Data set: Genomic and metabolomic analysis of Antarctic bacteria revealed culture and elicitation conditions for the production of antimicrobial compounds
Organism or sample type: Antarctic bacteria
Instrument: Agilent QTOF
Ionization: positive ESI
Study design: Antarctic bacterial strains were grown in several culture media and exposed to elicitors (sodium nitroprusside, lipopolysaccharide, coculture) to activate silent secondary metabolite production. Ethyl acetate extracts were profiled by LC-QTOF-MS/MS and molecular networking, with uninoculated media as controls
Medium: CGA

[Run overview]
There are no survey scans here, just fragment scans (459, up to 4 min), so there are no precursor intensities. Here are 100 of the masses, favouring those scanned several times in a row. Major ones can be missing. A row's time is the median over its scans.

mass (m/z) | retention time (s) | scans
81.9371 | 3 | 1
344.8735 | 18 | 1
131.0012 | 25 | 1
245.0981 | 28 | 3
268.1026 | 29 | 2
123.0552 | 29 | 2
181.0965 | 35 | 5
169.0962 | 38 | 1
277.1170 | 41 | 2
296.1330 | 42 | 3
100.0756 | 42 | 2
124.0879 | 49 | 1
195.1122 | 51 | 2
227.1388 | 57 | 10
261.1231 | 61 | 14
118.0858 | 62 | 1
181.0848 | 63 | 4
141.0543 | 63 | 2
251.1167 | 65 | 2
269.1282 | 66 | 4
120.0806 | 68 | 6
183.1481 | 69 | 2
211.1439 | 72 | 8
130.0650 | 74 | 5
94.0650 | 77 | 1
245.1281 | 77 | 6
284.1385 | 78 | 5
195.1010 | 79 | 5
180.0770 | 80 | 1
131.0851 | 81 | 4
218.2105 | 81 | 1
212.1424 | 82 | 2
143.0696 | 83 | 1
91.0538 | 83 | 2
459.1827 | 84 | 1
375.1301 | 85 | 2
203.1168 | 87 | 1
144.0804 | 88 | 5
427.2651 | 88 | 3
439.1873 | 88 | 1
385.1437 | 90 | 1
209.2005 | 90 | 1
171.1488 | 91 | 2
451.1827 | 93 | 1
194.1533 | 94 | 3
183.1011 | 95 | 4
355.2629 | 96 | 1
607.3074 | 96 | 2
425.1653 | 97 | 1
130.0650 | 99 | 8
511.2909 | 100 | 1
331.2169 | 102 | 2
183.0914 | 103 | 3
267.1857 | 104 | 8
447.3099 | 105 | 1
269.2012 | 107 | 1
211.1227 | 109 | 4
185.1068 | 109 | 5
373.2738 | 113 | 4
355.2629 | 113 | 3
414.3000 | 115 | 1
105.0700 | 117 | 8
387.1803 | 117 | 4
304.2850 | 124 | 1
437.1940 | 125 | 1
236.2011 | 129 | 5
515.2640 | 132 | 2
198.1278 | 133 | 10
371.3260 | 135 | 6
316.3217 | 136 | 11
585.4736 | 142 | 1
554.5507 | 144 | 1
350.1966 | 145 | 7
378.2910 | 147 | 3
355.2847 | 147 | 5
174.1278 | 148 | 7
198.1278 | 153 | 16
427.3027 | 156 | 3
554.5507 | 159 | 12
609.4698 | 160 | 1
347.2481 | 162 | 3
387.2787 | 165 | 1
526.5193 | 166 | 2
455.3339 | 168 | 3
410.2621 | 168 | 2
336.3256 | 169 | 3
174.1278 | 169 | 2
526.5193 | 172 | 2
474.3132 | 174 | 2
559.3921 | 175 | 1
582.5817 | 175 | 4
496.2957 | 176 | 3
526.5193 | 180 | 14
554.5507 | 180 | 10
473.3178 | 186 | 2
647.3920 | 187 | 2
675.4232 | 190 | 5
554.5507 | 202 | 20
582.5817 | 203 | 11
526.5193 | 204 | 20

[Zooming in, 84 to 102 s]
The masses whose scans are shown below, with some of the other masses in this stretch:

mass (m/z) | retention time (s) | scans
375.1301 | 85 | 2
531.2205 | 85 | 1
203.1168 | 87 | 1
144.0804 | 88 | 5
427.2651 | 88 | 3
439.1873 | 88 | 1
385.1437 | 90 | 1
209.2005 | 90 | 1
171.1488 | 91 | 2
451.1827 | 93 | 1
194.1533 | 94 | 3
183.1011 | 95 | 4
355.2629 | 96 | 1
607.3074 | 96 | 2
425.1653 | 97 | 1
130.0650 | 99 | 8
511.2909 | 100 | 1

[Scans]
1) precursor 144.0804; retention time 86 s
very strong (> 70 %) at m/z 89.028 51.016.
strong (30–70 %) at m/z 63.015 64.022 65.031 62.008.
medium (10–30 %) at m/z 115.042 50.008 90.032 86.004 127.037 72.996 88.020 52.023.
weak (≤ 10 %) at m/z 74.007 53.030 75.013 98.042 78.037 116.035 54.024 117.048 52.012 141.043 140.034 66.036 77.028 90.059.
Ion formula C10H10N+; adduct and structure open. This scan alone may not settle the call. Some main peaks are unassigned, so the spectrum may be mixed.

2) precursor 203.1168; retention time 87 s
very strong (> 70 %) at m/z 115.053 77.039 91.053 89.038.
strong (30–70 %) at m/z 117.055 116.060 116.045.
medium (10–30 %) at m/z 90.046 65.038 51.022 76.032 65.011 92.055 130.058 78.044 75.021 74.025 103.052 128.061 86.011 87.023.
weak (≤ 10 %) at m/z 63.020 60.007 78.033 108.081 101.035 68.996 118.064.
C12H15N2O+; most likely C12H14N2O as [M+H]+. No structure assigned. Confidence 0.83.
Assigned peaks: 51.022 = C4H3+; 65.038 = C5H5+; 77.039 = C6H5+; 78.033 = C5H4N+; 89.038 = C7H5+; 91.053 = C7H7+; 108.081 = C7H10N+ (C5H5NO lost); 115.053 = C9H7+ (C3H8N2O lost)

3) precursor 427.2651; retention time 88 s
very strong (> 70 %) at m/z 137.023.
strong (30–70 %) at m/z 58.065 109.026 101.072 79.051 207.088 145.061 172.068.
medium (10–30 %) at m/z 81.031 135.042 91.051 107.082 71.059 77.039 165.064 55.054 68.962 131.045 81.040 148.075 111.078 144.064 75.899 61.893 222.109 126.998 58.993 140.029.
Small ions: 101.072 C4H9N2O+, 77.039 C6H5+, 71.059 C3H7N2+, 58.065 C3H8N+, 55.054 C4H7+.

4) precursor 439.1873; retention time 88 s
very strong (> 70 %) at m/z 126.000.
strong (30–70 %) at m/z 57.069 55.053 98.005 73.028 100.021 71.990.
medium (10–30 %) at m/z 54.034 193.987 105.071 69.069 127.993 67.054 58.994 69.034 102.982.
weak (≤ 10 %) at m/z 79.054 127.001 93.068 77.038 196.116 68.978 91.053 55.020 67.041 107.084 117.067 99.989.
Small ions: 79.054 C6H7+, 73.028 C3H5O2+, 69.069 C5H9+, 57.069 C4H9+, 55.053 C4H7+, 54.034 C3H4N+.

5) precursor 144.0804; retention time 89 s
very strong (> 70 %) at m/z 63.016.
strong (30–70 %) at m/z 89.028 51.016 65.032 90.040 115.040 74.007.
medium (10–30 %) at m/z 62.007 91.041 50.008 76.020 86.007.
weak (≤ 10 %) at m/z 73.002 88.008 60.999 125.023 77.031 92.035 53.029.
Ion formula C10H10N+; adduct and structure open. This scan alone may not settle the call. Some main peaks are unassigned, so the spectrum may be mixed.

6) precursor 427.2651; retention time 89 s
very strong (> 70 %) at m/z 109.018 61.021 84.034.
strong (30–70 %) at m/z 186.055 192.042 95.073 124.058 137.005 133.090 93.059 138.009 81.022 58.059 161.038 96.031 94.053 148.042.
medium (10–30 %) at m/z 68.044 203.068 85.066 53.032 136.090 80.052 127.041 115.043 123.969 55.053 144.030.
Small ions: 85.066 C5H9O+, 55.053 C4H7+.

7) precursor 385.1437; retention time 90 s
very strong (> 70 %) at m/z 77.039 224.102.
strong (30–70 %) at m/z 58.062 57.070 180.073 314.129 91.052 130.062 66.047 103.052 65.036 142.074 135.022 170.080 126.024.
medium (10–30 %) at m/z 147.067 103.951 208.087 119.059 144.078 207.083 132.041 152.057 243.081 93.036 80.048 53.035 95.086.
Small ions: 95.086 C7H11+, 77.039 C6H5+, 57.070 C4H9+.

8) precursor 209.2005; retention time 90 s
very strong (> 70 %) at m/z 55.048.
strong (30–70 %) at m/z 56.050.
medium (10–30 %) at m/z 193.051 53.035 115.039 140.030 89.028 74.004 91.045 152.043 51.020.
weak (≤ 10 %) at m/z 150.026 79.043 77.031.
Ion formula probably C13H25N2+. This scan alone may not settle the call. Some main peaks are unassigned, so the spectrum may be mixed.

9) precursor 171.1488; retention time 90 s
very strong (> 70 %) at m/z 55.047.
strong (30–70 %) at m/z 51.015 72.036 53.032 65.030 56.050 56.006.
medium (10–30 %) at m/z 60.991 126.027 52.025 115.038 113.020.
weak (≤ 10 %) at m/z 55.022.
Ion formula probably C9H19N2O+. This scan alone may not settle the call. Some main peaks are unassigned, so the spectrum may be mixed.

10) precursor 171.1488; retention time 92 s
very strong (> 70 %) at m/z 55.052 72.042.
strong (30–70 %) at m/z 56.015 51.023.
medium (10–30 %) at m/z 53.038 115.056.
C9H19N2O+; most likely C9H18N2O as [M+H]+. No structure assigned. Some main peaks are unassigned, so the spectrum may be mixed.

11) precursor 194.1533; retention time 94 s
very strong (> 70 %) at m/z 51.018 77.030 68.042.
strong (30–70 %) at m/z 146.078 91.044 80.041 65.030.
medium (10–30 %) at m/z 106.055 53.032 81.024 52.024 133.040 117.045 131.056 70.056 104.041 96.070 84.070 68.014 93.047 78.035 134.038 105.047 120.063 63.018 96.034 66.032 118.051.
Small ions: 68.014 C3H2NO+.

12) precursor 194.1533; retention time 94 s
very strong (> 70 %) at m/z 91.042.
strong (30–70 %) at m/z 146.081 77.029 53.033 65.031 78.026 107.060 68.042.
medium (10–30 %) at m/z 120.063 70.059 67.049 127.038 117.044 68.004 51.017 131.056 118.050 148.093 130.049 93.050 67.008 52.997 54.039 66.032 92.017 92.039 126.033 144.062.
Ion formula probably C12H20NO+. Some main peaks are unassigned, so the spectrum may be mixed.

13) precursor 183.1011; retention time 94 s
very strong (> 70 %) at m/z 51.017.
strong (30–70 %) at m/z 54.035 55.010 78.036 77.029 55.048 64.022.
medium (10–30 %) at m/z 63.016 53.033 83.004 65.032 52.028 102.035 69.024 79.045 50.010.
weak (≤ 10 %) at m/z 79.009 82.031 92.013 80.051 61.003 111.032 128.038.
Ion formula probably C10H15O3+. This scan alone may not settle the call. Some main peaks are unassigned, so the spectrum may be mixed.

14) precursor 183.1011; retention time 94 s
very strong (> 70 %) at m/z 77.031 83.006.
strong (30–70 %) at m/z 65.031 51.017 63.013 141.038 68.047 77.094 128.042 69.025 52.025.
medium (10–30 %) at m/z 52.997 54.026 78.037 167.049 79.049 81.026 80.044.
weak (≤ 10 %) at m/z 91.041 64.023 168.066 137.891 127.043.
Ion formula probably C10H15O3+. This scan alone may not settle the call. Some main peaks are unassigned, so the spectrum may be mixed.

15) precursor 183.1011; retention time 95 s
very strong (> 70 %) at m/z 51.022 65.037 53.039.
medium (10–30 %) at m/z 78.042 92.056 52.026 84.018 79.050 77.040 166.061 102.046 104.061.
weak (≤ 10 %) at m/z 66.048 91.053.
C10H15O3+; most likely C10H14O3 as [M+H]+. No structure assigned. Confidence 0.84.
Possible structures for C10H14O3 [M+H]+ (probability): Xylariolide F, Cc1oc(=O)ccc1CCC(C)O: 34%; Xylariolide E, CCC(O)Cc1ccc(=O)oc1C: 13%; 2,6-bis(hydroxymethyl)-3,4-dimethylphenol, Cc1cc(CO)c(O)c(CO)c1C: 9%; not listed: 44%
Assigned peaks: 51.022 = C4H3+; 53.039 = C4H5+; 65.037 = C5H5+

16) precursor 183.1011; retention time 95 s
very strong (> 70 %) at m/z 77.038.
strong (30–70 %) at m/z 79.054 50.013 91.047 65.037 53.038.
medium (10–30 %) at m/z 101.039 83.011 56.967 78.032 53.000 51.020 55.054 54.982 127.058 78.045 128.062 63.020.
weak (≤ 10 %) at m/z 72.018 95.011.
C10H15O3+; most likely C10H14O3 as [M+H]+. No structure assigned. Confidence 0.77.
Possible structures for C10H14O3 [M+H]+ (probability): Xylariolide F, Cc1oc(=O)ccc1CCC(C)O: 11%; not listed: 89%
Assigned peaks: 53.038 = C4H5+; 55.054 = C4H7+; 65.037 = C5H5+; 77.038 = C6H5+; 79.054 = C6H7+; 95.011 = C5H3O2+ (C5H12O lost); 101.039 = C8H5+

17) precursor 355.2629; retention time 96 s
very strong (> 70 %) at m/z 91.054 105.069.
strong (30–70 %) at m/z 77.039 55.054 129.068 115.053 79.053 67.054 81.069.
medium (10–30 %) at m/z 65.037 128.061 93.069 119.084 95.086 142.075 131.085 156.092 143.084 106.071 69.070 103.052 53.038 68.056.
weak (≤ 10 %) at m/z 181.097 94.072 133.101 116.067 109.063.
Formula candidates: C24H35O2+, score 0.64. Under C24H35O2+: peaks explained: 143.084 C11H11+, 133.101 C10H13+, 131.085 C10H11+, 129.068 C10H9+, 119.084 C9H11+, 115.053 C9H7+, 109.063 C7H9O+, 105.069 C8H9+, 95.086 C7H11+, 93.069 C7H9+, 91.054 C7H7+, 81.069 C6H9+, 79.053 C6H7+, 77.039 C6H5+, 69.070 C5H9+, 67.054 C5H7+, 55.054 C4H7+, 53.038 C4H5+.

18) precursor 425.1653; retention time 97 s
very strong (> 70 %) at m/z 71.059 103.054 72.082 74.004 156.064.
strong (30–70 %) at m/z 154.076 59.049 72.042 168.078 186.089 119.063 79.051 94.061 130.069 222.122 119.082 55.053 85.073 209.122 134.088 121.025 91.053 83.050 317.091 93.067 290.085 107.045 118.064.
Small ions: 103.054 C8H7+, 71.059 C3H7N2+, 59.049 C3H7O+, 55.053 C4H7+.

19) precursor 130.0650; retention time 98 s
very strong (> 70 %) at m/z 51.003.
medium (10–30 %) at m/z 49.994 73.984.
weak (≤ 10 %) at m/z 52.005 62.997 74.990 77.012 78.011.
Ion formula probably C9H8N+. Some main peaks are unassigned, so the spectrum may be mixed.

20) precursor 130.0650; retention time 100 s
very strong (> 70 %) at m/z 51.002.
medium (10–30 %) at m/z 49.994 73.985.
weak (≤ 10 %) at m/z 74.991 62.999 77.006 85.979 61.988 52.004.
Ion formula probably C9H8N+. Some main peaks are unassigned, so the spectrum may be mixed.

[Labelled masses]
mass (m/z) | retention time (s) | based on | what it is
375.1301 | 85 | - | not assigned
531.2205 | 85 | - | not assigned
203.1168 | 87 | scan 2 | probably C12H14N2O [M+H]+
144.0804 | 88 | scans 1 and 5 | probably C10H10N+ (the spectrum may be mixed)
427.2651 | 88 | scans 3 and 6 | not assigned
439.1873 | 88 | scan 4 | not assigned
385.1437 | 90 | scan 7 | not assigned
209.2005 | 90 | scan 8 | tentatively C13H25N2+ (the spectrum may be mixed)
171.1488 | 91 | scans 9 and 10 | probably C9H18N2O [M+H]+ (the spectrum may be mixed)
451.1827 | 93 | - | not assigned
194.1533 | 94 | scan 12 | tentatively C12H20NO+ (the spectrum may be mixed)
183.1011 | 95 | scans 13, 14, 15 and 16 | probably C10H14O3 [M+H]+
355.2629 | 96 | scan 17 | not assigned
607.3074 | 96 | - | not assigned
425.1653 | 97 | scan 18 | not assigned
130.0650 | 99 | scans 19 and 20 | tentatively C9H8N+ (the spectrum may be mixed)
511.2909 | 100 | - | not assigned